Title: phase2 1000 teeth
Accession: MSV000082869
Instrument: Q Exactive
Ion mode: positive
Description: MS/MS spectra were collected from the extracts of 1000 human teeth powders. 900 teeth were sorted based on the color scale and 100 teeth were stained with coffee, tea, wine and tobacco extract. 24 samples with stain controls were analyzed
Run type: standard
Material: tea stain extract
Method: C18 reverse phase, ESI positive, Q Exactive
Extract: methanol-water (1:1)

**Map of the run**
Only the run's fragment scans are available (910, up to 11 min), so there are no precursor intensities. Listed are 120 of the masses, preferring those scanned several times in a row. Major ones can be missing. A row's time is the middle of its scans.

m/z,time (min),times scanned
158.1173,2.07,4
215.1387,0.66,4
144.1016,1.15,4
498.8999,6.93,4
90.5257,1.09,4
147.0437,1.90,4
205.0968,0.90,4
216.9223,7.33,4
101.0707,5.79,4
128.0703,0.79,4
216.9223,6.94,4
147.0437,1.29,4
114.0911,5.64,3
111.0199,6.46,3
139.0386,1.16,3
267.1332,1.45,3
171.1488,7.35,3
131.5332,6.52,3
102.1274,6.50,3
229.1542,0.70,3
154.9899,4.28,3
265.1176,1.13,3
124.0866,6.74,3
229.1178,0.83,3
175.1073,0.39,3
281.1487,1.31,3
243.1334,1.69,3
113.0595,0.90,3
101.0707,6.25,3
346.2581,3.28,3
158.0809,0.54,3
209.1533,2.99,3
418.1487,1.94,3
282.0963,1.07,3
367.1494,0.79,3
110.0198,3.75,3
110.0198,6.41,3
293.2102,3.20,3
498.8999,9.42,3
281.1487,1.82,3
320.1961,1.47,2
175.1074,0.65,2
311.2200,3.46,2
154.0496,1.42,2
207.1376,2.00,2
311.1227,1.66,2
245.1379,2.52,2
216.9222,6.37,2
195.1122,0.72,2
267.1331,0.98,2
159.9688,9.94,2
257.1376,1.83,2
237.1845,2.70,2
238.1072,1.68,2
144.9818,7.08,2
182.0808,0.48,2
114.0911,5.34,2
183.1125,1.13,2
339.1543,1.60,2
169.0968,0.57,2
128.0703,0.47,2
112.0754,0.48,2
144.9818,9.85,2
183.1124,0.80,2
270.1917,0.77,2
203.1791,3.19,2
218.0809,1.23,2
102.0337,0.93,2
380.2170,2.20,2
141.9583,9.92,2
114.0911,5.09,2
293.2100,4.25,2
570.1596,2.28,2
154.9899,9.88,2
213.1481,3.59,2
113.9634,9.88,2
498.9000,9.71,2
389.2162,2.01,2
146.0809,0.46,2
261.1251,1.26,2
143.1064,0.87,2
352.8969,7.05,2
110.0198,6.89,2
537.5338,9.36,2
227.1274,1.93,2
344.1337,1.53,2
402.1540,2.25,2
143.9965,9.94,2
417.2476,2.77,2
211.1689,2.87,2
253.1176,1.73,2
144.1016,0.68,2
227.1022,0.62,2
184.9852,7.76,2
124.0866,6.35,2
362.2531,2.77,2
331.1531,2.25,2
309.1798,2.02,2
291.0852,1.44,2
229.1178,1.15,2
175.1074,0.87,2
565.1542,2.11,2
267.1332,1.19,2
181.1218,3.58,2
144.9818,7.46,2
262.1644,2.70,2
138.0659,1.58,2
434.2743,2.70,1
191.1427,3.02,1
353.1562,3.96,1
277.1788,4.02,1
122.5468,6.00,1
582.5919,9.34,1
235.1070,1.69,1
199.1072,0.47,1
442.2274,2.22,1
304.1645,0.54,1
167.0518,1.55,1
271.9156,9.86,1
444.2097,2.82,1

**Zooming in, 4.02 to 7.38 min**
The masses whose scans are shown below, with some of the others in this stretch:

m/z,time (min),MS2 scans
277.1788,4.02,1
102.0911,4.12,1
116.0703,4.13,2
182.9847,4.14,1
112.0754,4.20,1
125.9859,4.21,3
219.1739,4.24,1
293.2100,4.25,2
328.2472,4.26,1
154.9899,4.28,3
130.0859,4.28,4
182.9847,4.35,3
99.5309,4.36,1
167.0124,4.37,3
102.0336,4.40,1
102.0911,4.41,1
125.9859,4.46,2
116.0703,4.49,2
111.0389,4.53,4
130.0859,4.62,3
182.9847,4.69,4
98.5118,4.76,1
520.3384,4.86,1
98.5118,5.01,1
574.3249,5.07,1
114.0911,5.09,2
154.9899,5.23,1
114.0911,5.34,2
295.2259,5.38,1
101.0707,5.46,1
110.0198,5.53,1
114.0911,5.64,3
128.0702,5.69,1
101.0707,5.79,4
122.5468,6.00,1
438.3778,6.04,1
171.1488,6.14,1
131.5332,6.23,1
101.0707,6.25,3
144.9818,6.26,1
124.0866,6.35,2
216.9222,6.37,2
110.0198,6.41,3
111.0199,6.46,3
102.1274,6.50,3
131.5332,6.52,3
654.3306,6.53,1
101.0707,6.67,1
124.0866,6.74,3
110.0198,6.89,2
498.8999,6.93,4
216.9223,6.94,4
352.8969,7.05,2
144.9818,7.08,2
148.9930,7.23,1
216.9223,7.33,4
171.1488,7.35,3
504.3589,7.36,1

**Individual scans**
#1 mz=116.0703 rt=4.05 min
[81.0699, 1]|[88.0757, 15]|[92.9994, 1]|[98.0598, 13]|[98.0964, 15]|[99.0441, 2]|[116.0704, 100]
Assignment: C5H10NO2+; most likely C5H9NO2 as [M+H]+. No structure assigned.
Assigned peaks:
  88.0757 = C4H10NO+
  98.0598 = C5H8NO+
  99.0441 = C5H7O2+
  116.0704 = C5H10NO2+ (precursor)

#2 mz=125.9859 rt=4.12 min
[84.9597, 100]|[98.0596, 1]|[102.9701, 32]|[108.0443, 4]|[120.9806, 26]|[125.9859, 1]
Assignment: Probably not a sample metabolite as such: calcium adduct ion, CaC3H4NO2+.

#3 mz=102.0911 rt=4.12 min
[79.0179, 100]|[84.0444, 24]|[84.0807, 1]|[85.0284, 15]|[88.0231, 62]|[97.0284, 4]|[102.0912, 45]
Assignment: Best ion formula, uncertain: C5H12NO+. Possibly formed in the source. Some main peaks are unassigned, so the spectrum may be mixed.

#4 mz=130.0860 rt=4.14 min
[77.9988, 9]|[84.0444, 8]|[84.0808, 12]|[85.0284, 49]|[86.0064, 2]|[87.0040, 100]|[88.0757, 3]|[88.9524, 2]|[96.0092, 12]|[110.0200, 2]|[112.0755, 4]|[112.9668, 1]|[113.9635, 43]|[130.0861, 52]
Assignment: C6H12NO2+; most likely C6H11NO2 as [M+H]+. No structure assigned. Some main peaks are unassigned, so the spectrum may be mixed.

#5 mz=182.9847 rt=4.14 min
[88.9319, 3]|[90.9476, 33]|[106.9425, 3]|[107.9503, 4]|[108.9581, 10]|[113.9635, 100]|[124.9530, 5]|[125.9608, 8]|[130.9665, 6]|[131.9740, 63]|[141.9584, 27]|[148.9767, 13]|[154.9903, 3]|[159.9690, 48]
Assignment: Probably not a sample metabolite as such: iron adduct ion, FeC5H7N2O2+.

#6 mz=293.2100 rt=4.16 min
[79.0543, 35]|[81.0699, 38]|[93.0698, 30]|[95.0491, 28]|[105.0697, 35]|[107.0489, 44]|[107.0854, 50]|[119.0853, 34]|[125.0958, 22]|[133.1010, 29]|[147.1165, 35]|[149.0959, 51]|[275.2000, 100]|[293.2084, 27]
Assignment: The ion is C18H29O3+.
Assigned peaks:
  79.0543 = C6H7+
  81.0699 = C6H9+
  93.0698 = C7H9+
  95.0491 = C6H7O+
  105.0697 = C8H9+
  107.0489 = C7H7O+
  107.0854 = C8H11+
  119.0853 = C9H11+
  125.0958 = C8H13O+
  133.1010 = C10H13+
  147.1165 = C11H15+
  149.0959 = C10H13O+
  275.2000 = C18H27O2+
  293.2084 = C18H29O3+ (precursor)

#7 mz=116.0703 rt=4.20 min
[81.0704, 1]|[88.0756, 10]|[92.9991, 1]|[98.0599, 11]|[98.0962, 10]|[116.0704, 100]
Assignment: C5H10NO2+; most likely C5H9NO2 as [M+H]+. No structure assigned.
Assigned peaks:
  88.0756 = C4H10NO+
  98.0599 = C5H8NO+
  116.0704 = C5H10NO2+ (precursor)
Chance of each structure for C5H9NO2 [M+H]+:
  3-hydroxy-4-methylpyrrolidin-2-one, CC1CNC(=O)C1O: 13%
  N-(oxetan-2-ylmethyl)formamide, O=CNCC1CCO1: 6%
  none of these: 81%

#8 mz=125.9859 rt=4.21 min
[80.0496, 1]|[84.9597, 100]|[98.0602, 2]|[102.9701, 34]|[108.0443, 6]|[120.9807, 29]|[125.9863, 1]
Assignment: Probably not a sample metabolite as such: calcium adduct ion, CaC3H4NO2+.

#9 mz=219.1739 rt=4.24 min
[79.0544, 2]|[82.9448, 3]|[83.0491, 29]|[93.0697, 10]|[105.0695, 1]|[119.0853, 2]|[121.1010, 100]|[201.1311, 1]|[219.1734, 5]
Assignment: The ion is C15H23O+. Likely class: Prenol lipids.
Assigned peaks:
  83.0491 = C5H7O+
  93.0697 = C7H9+
  121.1010 = C9H13+
  219.1734 = C15H23O+ (precursor)

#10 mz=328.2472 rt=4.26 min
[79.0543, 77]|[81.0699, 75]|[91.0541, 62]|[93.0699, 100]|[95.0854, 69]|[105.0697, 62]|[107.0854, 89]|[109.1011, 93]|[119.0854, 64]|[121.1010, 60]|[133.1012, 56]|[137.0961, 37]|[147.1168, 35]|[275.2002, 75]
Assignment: The ion is C18H34NO4+.
Assigned peaks:
  79.0543 = C6H7+
  81.0699 = C6H9+
  91.0541 = C7H7+
  93.0699 = C7H9+
  95.0854 = C7H11+
  105.0697 = C8H9+
  107.0854 = C8H11+
  109.1011 = C8H13+
  119.0854 = C9H11+
  121.1010 = C9H13+
  133.1012 = C10H13+
  137.0961 = C9H13O+
  147.1168 = C11H15+
  275.2002 = C18H27O2+

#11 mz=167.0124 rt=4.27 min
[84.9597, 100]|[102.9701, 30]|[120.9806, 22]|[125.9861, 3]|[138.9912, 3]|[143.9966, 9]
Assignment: Reads as inorganic or metal-containing ion.

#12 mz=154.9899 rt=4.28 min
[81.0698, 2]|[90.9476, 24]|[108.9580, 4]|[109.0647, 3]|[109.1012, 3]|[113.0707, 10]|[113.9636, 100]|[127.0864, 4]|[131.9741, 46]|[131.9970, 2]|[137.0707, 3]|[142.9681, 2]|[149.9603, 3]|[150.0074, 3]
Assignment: Reads as inorganic or metal-containing ion.

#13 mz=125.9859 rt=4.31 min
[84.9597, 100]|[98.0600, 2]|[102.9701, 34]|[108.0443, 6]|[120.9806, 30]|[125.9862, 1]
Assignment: Probably not a sample metabolite as such: calcium adduct ion, CaC3H4NO2+.

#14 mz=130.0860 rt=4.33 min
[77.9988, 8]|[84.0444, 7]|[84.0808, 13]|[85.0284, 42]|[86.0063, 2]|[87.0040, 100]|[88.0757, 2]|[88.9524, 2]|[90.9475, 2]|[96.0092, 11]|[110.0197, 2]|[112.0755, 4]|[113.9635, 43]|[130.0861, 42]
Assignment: C6H12NO2+; most likely C6H11NO2 as [M+H]+. No structure assigned. Some main peaks are unassigned, so the spectrum may be mixed.

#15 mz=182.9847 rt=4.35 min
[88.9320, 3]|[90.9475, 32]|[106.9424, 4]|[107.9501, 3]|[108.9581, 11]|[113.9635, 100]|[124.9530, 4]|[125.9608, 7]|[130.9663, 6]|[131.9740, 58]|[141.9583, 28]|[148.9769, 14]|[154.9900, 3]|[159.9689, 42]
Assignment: Probably not a sample metabolite as such: iron adduct ion, FeC5H7N2O2+.

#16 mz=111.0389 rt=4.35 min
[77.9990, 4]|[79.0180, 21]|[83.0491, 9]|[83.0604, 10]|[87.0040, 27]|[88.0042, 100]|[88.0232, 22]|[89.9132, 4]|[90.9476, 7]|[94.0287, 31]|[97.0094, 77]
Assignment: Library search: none. No confident formula.

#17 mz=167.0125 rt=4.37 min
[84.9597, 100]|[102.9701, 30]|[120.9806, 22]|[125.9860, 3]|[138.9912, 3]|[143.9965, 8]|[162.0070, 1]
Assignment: Reads as inorganic or metal-containing ion.

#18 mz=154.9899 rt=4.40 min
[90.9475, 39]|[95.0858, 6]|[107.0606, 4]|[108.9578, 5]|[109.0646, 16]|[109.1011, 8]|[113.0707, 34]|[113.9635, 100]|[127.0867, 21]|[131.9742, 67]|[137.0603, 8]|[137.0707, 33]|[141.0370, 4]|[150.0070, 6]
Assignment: Reads as inorganic or metal-containing ion.

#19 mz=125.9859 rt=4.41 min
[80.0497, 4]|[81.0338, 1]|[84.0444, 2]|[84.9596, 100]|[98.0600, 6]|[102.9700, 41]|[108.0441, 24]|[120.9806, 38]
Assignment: Probably not a sample metabolite as such: calcium adduct ion, CaC3H4NO2+.

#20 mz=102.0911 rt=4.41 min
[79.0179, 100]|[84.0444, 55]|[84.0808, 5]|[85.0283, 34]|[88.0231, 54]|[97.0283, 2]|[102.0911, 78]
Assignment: The ion is C5H12NO+. Some main peaks are unassigned, so the spectrum may be mixed.

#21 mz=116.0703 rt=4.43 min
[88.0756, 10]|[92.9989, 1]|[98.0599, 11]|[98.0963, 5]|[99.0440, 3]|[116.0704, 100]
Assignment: The ion is C5H10NO2+.
Assigned peaks:
  88.0756 = C4H10NO+
  98.0599 = C5H8NO+
  99.0440 = C5H7O2+
  116.0704 = C5H10NO2+ (precursor)

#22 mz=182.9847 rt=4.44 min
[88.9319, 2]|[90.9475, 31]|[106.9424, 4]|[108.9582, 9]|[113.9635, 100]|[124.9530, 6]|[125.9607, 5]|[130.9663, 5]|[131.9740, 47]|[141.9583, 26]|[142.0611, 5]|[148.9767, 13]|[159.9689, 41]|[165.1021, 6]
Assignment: Probably not a sample metabolite as such: iron adduct ion, FeC5H7N2O2+.

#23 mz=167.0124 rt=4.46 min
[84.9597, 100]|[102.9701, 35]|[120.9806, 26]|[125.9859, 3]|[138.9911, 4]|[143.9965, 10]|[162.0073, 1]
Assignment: Reads as inorganic or metal-containing ion.

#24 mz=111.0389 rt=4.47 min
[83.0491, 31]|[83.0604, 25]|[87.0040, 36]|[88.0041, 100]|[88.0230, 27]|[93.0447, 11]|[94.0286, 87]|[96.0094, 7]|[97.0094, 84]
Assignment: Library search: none. No confident formula.

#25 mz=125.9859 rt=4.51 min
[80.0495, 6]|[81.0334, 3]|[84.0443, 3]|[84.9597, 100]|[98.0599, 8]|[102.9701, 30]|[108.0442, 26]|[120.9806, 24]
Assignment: Probably not a sample metabolite as such: calcium adduct ion, CaC3H4NO2+.

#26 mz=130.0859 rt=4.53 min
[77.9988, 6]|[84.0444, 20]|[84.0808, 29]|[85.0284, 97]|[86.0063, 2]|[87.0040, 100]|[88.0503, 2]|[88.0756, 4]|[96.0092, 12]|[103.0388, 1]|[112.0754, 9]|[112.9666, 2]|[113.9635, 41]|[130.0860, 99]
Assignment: The ion is C6H12NO2+.

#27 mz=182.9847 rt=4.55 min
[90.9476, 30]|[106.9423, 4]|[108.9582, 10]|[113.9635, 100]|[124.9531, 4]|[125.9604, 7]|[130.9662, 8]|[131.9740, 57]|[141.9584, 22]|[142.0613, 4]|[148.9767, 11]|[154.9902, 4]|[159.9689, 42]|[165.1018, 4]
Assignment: Probably not a sample metabolite as such: iron adduct ion, FeC5H7N2O2+.

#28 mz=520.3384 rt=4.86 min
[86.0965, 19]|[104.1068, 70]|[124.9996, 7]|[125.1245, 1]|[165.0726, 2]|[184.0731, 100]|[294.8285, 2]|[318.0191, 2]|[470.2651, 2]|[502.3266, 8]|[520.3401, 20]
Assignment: [M+H]+ of LPC 18:2, C26H50NO7P (rule-based lipid annotation). Double-bond position and branching are not determined.
Assigned peaks:
  86.0965 = C5H12N+
  104.1068 = C5H14NO+
  124.9996 = C2H6O4P+
  184.0731 = C5H15NO4P+
  502.3266 = C26H49NO6P+
  520.3401 = C26H51NO7P+ (precursor)

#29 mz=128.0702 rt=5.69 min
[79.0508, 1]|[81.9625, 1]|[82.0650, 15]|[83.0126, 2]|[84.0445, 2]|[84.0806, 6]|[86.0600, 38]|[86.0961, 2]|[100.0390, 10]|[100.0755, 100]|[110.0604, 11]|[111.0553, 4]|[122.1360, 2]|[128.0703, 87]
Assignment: The ion is C6H10NO2+.
Assigned peaks:
  82.0650 = C5H8N+
  84.0806 = C5H10N+
  86.0600 = C4H8NO+
  100.0390 = C4H6NO2+
  100.0755 = C5H10NO+
  110.0604 = C6H8NO+
  128.0703 = C6H10NO2+ (precursor)

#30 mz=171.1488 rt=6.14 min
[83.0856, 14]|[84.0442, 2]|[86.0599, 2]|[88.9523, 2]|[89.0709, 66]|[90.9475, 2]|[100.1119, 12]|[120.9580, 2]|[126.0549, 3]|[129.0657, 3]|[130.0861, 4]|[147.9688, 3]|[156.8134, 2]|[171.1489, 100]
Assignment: C9H19N2O+; most likely C9H18N2O as [M+H]+. No structure assigned.
Assigned peaks:
  83.0856 = C6H11+
  89.0709 = C3H9N2O+
  100.1119 = C6H14N+
  171.1489 = C9H19N2O+ (precursor)
Chance of each structure for C9H18N2O [M+H]+:
  1-Cyclohexyl-3-ethylurea, CCNC(=O)NC1CCCCC1: 23%
  2-amino-N-cyclohexylpropanamide, CC(N)C(=O)NC1CCCCC1: 7%
  none of these: 70%

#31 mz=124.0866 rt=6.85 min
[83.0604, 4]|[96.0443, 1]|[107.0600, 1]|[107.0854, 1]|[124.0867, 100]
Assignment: The ion is C6H10N3+.
Assigned peaks:
  83.0604 = C4H7N2+
  107.0600 = C6H7N2+
  124.0867 = C6H10N3+ (precursor)

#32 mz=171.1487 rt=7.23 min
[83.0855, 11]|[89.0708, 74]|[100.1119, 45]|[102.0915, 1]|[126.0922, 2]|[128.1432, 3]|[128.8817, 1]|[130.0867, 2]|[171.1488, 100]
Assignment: C9H19N2O+; most likely C9H18N2O as [M+H]+. No structure assigned.
Assigned peaks:
  83.0855 = C6H11+
  89.0708 = C3H9N2O+
  100.1119 = C6H14N+
  171.1488 = C9H19N2O+ (precursor)
Chance of each structure for C9H18N2O [M+H]+:
  1-Cyclohexyl-3-ethylurea, CCNC(=O)NC1CCCCC1: 24%
  2-amino-N-cyclohexylpropanamide, CC(N)C(=O)NC1CCCCC1: 7%
  none of these: 69%

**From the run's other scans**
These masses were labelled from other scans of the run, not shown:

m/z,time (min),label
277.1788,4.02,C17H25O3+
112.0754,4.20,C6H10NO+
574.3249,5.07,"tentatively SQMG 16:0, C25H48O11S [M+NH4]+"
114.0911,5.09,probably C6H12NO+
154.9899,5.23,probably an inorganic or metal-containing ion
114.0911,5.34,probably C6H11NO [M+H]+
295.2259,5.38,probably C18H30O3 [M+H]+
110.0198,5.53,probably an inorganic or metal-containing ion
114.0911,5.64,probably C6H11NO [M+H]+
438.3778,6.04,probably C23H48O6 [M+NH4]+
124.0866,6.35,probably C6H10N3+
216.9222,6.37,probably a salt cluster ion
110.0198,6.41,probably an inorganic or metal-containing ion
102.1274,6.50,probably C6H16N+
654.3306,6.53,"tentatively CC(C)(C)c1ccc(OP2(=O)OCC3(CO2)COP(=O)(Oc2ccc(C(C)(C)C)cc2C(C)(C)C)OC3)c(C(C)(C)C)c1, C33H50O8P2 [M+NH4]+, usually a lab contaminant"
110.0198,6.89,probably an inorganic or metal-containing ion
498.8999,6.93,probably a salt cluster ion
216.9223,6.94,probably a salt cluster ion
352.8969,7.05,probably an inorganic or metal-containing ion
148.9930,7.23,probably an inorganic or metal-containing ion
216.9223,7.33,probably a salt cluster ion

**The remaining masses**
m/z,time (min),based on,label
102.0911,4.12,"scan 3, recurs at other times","tentatively C5H12NO+ (the spectrum may be mixed) (perhaps background, or a peak's tail)"
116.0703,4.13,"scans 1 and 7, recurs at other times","probably C5H9NO2 [M+H]+ (perhaps background, or a peak's tail)"
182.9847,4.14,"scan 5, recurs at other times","probably an iron adduct ion (perhaps background, or a peak's tail)"
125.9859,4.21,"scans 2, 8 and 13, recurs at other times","probably a calcium adduct ion (perhaps background, or a peak's tail)"
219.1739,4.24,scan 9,C15H23O+
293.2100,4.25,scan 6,C18H29O3+
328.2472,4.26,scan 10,C18H34NO4+
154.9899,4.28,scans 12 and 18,probably an inorganic or metal-containing ion
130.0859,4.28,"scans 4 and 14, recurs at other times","probably C6H11NO2 [M+H]+ (the spectrum may be mixed) (perhaps background, or a peak's tail)"
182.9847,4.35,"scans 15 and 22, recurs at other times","probably an iron adduct ion (perhaps background, or a peak's tail)"
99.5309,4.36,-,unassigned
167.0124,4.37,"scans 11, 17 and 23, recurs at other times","probably an inorganic or metal-containing ion (perhaps background, or a peak's tail)"
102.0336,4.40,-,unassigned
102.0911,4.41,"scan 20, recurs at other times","probably C5H12NO+ (the spectrum may be mixed) (perhaps background, or a peak's tail)"
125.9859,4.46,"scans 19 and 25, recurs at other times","probably a calcium adduct ion (perhaps background, or a peak's tail)"
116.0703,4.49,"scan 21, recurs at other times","C5H10NO2+ (perhaps background, or a peak's tail)"
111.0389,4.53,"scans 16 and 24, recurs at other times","unassigned (perhaps background, or a peak's tail)"
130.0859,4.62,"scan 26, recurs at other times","probably C6H12NO2+ (perhaps background, or a peak's tail)"
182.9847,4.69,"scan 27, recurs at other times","probably an iron adduct ion (perhaps background, or a peak's tail)"
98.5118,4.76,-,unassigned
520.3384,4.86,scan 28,"LPC 18:2, C26H50NO7P [M+H]+"
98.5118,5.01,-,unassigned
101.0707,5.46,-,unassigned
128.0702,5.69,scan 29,C6H10NO2+
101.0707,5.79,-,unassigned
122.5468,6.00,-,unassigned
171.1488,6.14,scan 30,probably C9H18N2O [M+H]+
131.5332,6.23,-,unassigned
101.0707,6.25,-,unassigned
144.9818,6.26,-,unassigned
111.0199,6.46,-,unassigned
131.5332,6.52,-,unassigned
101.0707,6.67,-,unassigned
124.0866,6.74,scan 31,C6H10N3+
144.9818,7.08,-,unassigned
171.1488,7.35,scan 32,probably C9H18N2O [M+H]+
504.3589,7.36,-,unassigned